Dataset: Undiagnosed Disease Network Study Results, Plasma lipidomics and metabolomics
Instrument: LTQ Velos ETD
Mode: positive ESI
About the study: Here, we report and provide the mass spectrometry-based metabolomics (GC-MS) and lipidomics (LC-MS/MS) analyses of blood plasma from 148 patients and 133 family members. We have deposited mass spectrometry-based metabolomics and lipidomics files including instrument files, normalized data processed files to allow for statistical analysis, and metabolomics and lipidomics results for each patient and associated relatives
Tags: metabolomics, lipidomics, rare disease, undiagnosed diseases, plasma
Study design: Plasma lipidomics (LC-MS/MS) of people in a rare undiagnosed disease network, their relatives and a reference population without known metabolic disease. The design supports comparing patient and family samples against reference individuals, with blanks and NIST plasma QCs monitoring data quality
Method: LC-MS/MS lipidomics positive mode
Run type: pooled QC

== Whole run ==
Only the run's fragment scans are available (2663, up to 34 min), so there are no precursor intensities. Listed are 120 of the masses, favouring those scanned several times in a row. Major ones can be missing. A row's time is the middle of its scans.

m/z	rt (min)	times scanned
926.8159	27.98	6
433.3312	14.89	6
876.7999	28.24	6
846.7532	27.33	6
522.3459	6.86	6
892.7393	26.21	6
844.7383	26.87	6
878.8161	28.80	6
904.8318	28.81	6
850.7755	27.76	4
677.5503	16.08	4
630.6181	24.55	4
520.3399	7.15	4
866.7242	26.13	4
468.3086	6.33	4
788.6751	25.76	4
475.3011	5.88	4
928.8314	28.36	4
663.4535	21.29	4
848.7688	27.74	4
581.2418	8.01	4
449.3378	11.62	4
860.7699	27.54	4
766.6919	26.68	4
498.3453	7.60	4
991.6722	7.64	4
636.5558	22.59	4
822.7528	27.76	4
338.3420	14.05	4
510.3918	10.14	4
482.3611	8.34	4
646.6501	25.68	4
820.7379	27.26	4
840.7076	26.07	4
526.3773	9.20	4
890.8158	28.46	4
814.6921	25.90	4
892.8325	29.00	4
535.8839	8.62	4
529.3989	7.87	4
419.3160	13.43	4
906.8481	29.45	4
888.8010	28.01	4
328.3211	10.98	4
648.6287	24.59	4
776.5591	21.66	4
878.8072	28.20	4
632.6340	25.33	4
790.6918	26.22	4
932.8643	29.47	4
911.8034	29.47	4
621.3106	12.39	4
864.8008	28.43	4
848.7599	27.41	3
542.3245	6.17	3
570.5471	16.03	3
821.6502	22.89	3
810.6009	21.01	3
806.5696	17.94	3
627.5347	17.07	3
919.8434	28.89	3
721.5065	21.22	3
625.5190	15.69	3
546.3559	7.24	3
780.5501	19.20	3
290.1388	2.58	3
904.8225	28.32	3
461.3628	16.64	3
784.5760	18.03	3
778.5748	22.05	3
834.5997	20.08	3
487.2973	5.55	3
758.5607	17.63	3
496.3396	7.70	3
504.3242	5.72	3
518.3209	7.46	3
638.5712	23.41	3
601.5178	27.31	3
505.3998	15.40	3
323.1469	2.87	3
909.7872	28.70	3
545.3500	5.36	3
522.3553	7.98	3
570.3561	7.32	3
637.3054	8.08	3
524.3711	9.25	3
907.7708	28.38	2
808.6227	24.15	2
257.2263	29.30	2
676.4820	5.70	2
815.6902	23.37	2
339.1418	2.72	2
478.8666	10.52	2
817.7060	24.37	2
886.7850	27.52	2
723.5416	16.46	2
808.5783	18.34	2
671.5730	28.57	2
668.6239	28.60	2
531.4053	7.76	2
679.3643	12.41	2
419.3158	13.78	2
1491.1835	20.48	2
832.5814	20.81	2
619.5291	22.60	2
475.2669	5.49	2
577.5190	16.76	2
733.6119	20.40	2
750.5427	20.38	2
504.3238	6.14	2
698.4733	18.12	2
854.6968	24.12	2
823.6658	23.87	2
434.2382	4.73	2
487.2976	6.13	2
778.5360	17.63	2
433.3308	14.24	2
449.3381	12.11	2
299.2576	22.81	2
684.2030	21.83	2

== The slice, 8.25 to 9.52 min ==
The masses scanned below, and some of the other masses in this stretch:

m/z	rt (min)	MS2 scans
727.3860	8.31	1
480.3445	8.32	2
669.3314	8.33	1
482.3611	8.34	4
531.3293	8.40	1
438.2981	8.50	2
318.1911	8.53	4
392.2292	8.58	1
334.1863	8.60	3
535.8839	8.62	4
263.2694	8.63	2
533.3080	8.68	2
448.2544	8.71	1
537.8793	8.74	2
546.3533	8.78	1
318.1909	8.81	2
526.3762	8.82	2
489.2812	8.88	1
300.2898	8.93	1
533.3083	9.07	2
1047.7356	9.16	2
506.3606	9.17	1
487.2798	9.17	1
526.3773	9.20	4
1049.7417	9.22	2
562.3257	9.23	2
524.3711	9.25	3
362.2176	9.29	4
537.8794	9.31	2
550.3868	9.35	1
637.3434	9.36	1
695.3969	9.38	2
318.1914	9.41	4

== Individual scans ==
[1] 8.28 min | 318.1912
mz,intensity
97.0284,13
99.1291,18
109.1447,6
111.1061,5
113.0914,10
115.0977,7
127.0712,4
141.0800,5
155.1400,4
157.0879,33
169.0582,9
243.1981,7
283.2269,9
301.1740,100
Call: Ion formula C15H28NO6+; adduct and structure open. A better scan would help confirm this. Some main peaks are unassigned, so the spectrum may be mixed.

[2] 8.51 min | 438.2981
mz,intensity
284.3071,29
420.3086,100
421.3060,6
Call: Ion formula C21H45NO6P+; adduct and structure open. A better scan would help confirm this. Some main peaks are unassigned, so the spectrum may be mixed.

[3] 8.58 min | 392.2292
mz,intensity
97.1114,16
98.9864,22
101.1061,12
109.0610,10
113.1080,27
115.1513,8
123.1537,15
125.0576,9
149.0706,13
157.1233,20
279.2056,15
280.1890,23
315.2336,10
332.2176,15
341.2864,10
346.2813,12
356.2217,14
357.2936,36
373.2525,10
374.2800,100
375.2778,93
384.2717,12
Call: Ion formula probably C18H34NO8+. A better scan would help confirm this.

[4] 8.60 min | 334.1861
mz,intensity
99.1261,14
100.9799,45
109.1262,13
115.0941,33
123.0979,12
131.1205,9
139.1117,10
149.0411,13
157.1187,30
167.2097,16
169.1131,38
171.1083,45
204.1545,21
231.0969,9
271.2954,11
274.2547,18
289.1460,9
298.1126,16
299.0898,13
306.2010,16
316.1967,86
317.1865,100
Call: Fragments with one fitting formula: 139.1117 C9H15O+.

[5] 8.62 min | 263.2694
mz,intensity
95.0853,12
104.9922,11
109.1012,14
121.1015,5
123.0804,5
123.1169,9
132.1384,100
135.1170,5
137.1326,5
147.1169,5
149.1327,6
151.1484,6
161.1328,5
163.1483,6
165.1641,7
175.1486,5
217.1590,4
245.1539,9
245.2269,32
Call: Ion formula probably C14H35N2O2+. A better scan would help confirm this. (p = 0.72).
Fragment ions:
- 137.1326 = C10H17+
- 135.1170 = C10H15+
- 132.1384 = C7H18NO+ loss of C7H17NO
- 123.1169 = C9H15+
- 121.1015 = C9H13+
- 109.1012 = C8H13+
- 95.0853 = C7H11+

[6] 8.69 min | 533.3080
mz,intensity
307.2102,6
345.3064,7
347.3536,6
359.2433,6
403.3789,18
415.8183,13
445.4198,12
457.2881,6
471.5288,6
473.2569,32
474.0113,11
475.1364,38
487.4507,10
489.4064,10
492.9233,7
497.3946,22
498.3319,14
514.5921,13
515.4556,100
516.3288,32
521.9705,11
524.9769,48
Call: Ion formula probably C28H46NaO8+. A better scan would help confirm this.

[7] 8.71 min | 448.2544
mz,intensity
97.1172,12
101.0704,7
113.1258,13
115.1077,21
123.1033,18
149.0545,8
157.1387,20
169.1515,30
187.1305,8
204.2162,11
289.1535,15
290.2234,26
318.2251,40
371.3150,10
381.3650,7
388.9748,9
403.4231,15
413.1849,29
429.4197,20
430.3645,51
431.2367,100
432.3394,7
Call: Fragments with one fitting formula: 101.0704 C4H9N2O+.

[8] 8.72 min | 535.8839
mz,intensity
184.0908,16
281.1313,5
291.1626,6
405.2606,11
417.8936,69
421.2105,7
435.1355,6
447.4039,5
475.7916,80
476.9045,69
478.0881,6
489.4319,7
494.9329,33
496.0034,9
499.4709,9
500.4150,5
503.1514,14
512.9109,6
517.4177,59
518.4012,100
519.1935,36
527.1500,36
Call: Likely inorganic or metal-containing ion. A better scan would help confirm this. (p = 0.78)

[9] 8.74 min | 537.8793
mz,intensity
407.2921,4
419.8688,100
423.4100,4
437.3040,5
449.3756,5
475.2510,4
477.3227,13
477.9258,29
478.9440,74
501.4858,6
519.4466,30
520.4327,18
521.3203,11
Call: Likely inorganic or metal-containing ion. A better scan would help confirm this. (p = 0.78)

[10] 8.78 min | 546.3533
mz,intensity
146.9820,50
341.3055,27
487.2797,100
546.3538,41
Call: Likely the lipid LPC 18:0 (C26H54NO7P, [M+Na]+). (p = 0.74).
Fragment ions:
- 546.3538 = precursor
- 487.2797 = C23H45NaO7P+ loss of C3H9N
- 341.3055 = C21H41O3+
- 146.9820 = C2H5NaO4P+

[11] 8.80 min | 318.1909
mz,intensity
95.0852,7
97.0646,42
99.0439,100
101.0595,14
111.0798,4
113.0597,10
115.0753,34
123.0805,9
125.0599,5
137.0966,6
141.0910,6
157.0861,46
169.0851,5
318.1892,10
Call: Ion formula C15H28NO6+; adduct and structure open. (p = 0.99).
Fragment ions:
- 318.1892 = precursor
- 169.0851 = C9H13O3+ loss of C6H15NO3
- 157.0861 = C8H13O3+ loss of C7H15NO3
- 141.0910 = C8H13O2+ loss of C7H15NO4
- 137.0966 = C9H13O+ loss of C6H15NO5
- 125.0599 = C7H9O2+ loss of C8H19NO4
- 123.0805 = C8H11O+ loss of C7H17NO5
- 115.0753 = C6H11O2+
- 113.0597 = C6H9O2+
- 111.0798 = C7H11O+
- 101.0595 = C5H9O2+
- 99.0439 = C5H7O2+
- 97.0646 = C6H9O+
- 95.0852 = C7H11+

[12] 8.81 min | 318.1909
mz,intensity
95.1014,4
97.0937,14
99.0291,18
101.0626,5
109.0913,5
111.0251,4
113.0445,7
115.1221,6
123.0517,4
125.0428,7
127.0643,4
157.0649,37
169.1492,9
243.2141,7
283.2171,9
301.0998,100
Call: Ion formula C15H28NO6+; adduct and structure open. A better scan would help confirm this. Some main peaks are unassigned, so the spectrum may be mixed.

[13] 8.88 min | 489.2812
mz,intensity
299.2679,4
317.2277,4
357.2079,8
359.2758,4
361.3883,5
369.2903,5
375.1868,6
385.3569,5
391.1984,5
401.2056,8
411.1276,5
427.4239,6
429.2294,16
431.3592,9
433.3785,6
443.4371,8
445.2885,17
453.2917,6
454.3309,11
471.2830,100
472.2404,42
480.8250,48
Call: Ion formula probably C26H42NaO7+. A better scan would help confirm this.

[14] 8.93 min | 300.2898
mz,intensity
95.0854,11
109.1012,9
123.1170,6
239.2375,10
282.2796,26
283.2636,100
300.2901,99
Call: Likely Palmitoylethanolamide, CCCCCCCCCCCCCCCC(=O)NCCO or a close isomer (C18H37NO2, [M+H]+). (p = 0.75). Class: Organonitrogen compounds.
Fragment ions:
- 300.2901 = precursor
- 283.2636 = C18H35O2+ loss of NH3
- 282.2796 = C18H36NO+ loss of H2O
- 239.2375 = C16H31O+ loss of C2H7NO
- 123.1170 = C9H15+
- 109.1012 = C8H13+
- 95.0854 = C7H11+

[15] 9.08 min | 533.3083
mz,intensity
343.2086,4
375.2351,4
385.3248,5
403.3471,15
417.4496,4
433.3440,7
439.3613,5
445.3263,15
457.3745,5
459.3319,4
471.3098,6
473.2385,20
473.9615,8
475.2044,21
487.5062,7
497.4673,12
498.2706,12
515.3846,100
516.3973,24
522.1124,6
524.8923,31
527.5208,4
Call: Ion formula probably C30H45O8+. A better scan would help confirm this.

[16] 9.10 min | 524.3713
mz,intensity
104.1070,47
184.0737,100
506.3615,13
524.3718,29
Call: [M+H]+ of LPC 18:0, C26H54NO7P (rule-based lipid annotation).
Fragment ions:
- 524.3718 = precursor
- 506.3615 = C26H53NO6P+ loss of H2O
- 184.0737 = C5H15NO4P+
- 104.1070 = C5H14NO+

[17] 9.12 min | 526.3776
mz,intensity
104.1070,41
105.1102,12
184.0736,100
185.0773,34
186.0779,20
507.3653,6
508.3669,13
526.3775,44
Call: Ion formula C26H55NO7P+; adduct and structure open. (p = 0.97) Class: Glycerophospholipids. The selected precursor is its M+2 isotope peak.

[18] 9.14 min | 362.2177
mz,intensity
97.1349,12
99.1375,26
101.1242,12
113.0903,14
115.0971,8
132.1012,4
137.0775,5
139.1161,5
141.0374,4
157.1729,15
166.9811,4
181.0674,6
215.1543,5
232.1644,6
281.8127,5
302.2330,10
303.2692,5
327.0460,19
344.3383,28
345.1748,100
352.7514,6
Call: Ion formula C17H32NO7+; adduct and structure open. A better scan would help confirm this.

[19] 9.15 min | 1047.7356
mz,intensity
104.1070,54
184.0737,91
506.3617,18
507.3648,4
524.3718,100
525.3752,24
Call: Ion formula C52H109N2O14P2+; adduct and structure open. (p = 0.99). Class: Glycerophospholipids.
Fragment ions:
- 184.0737 = C5H15NO4P+
- 104.1070 = C5H14NO+

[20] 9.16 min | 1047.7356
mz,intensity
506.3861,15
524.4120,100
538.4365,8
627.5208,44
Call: Ion formula C52H109N2O14P2+; adduct and structure open. A better scan would help confirm this. Some main peaks are unassigned, so the spectrum may be mixed.

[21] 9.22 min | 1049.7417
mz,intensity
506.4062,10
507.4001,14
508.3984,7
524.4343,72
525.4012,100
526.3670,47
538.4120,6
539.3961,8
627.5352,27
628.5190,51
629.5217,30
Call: Ion formula C52H109N2O14P2+; adduct and structure open. The selected precursor is its M+2 isotope peak.

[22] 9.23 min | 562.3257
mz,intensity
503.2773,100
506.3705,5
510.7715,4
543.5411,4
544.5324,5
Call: Appears at about the same time as scan 16, and together they fit one molecule, C26H54NO7P, as [M+H]+ there and [M+K]+ here. A weak lead: LPC 18:0, C26H54NO7P, [M+K]+. A better scan would help confirm this. (p = 0.52)

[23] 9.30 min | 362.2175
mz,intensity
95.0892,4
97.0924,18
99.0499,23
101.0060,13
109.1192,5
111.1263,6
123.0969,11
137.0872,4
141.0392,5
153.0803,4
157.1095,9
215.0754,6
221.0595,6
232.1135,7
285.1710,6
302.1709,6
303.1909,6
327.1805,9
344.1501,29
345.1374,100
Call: Ion formula C17H32NO7+; adduct and structure open. A better scan would help confirm this.

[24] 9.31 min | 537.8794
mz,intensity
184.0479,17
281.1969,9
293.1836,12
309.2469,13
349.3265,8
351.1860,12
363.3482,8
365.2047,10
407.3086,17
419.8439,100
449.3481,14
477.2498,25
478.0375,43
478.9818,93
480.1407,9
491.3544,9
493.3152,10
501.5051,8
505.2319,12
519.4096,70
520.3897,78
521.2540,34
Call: Likely inorganic or metal-containing ion. A better scan would help confirm this. (p = 0.78)

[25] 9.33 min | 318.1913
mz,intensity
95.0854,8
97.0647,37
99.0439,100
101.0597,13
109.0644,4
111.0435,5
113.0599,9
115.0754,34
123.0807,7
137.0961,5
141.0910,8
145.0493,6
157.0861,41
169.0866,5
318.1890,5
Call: Likely formula C15H24O6 ([M+NH4]+, ion C15H28NO6+). (p = 0.93).
Fragment ions:
- 318.1890 = precursor
- 169.0866 = C9H13O3+ loss of C6H15NO3
- 157.0861 = C8H13O3+ loss of C7H15NO3
- 145.0493 = C6H9O4+ loss of C9H19NO2
- 141.0910 = C8H13O2+ loss of C7H15NO4
- 137.0961 = C9H13O+ loss of C6H15NO5
- 123.0807 = C8H11O+ loss of C7H17NO5
- 115.0754 = C6H11O2+
- 113.0599 = C6H9O2+
- 111.0435 = C6H7O2+
- 109.0644 = C7H9O+
- 101.0597 = C5H9O2+
- 99.0439 = C5H7O2+
- 97.0647 = C6H9O+
- 95.0854 = C7H11+

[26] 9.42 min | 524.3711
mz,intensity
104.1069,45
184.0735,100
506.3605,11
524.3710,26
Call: Level 3: LPC 18:0 | C26H54NO7P | [M+H]+.
Fragment ions:
- 524.3710 = precursor
- 506.3605 = C26H53NO6P+ loss of H2O
- 184.0735 = C5H15NO4P+
- 104.1069 = C5H14NO+

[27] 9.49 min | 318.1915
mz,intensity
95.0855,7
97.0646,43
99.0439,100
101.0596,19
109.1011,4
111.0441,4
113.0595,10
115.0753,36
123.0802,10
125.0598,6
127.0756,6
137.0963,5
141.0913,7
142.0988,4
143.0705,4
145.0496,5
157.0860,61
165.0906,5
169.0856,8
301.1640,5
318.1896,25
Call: Ion formula C15H28NO6+; adduct and structure open. (p = 0.99).
Fragment ions:
- 318.1896 = precursor
- 301.1640 = C15H25O6+ loss of NH3
- 169.0856 = C9H13O3+ loss of C6H15NO3
- 165.0906 = C10H13O2+
- 157.0860 = C8H13O3+ loss of C7H15NO3
- 145.0496 = C6H9O4+ loss of C9H19NO2
- 143.0705 = C7H11O3+ loss of C8H17NO3
- 141.0913 = C8H13O2+ loss of C7H15NO4
- 137.0963 = C9H13O+ loss of C6H15NO5
- 127.0756 = C7H11O2+ loss of C8H17NO4
- 125.0598 = C7H9O2+ loss of C8H19NO4
- 123.0802 = C8H11O+ loss of C7H17NO5
- 115.0753 = C6H11O2+
- 113.0595 = C6H9O2+
- 111.0441 = C6H7O2+
- 109.1011 = C8H13+
- 101.0596 = C5H9O2+
- 99.0439 = C5H7O2+
- 97.0646 = C6H9O+
- 95.0855 = C7H11+

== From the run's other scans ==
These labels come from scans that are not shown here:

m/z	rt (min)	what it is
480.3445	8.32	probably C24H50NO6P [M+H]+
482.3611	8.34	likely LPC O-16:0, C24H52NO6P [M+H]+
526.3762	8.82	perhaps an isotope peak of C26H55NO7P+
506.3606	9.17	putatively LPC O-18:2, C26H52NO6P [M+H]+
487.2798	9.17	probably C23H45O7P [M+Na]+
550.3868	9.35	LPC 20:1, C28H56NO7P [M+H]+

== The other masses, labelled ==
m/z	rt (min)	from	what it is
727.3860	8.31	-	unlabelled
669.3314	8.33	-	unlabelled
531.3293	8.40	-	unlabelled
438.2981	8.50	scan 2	probably C21H45NO6P+ (the spectrum may be mixed)
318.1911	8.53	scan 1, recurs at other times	probably C15H28NO6+ (the spectrum may be mixed) (perhaps background, or a peak's tail)
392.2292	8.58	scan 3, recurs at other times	tentatively C18H34NO8+ (perhaps background, or a peak's tail)
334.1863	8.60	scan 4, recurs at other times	unlabelled (perhaps background, or a peak's tail)
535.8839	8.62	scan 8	probably an inorganic or metal-containing ion
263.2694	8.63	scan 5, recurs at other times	tentatively C14H35N2O2+ (perhaps background, or a peak's tail)
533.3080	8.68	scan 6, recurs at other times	tentatively C28H46NaO8+ (perhaps background, or a peak's tail)
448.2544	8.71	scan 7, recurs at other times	unlabelled (perhaps background, or a peak's tail)
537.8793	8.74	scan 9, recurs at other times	probably an inorganic or metal-containing ion (perhaps background, or a peak's tail)
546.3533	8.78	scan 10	likely LPC 18:0, C26H54NO7P [M+Na]+
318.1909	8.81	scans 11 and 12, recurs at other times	C15H28NO6+ (perhaps background, or a peak's tail)
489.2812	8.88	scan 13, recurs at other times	tentatively C26H42NaO7+ (perhaps background, or a peak's tail)
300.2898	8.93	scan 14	likely Palmitoylethanolamide or an isomer, C18H37NO2 [M+H]+
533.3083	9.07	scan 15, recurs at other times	tentatively C30H45O8+ (perhaps background, or a peak's tail)
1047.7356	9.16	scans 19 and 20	C52H109N2O14P2+
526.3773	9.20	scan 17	perhaps an isotope peak of C26H55NO7P+
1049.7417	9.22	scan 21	perhaps an isotope peak of C52H109N2O14P2+
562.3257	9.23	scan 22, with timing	probably [M+K]+ of the molecule that gives 524.3711 (LPC 18:0)
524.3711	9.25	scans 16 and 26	LPC 18:0, C26H54NO7P [M+H]+
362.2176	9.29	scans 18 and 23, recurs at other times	probably C17H32NO7+ (perhaps background, or a peak's tail)
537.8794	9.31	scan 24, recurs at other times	probably an inorganic or metal-containing ion (perhaps background, or a peak's tail)
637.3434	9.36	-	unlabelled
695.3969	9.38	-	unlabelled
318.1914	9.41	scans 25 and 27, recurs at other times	probably C15H24O6 [M+NH4]+ (perhaps background, or a peak's tail)

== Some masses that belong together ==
- At 9.25 min, 2 masses probably come from one molecule, LPC 18:0 (C26H54NO7P): 524.3711 [M+H]+ and 562.3257 [M+K]+.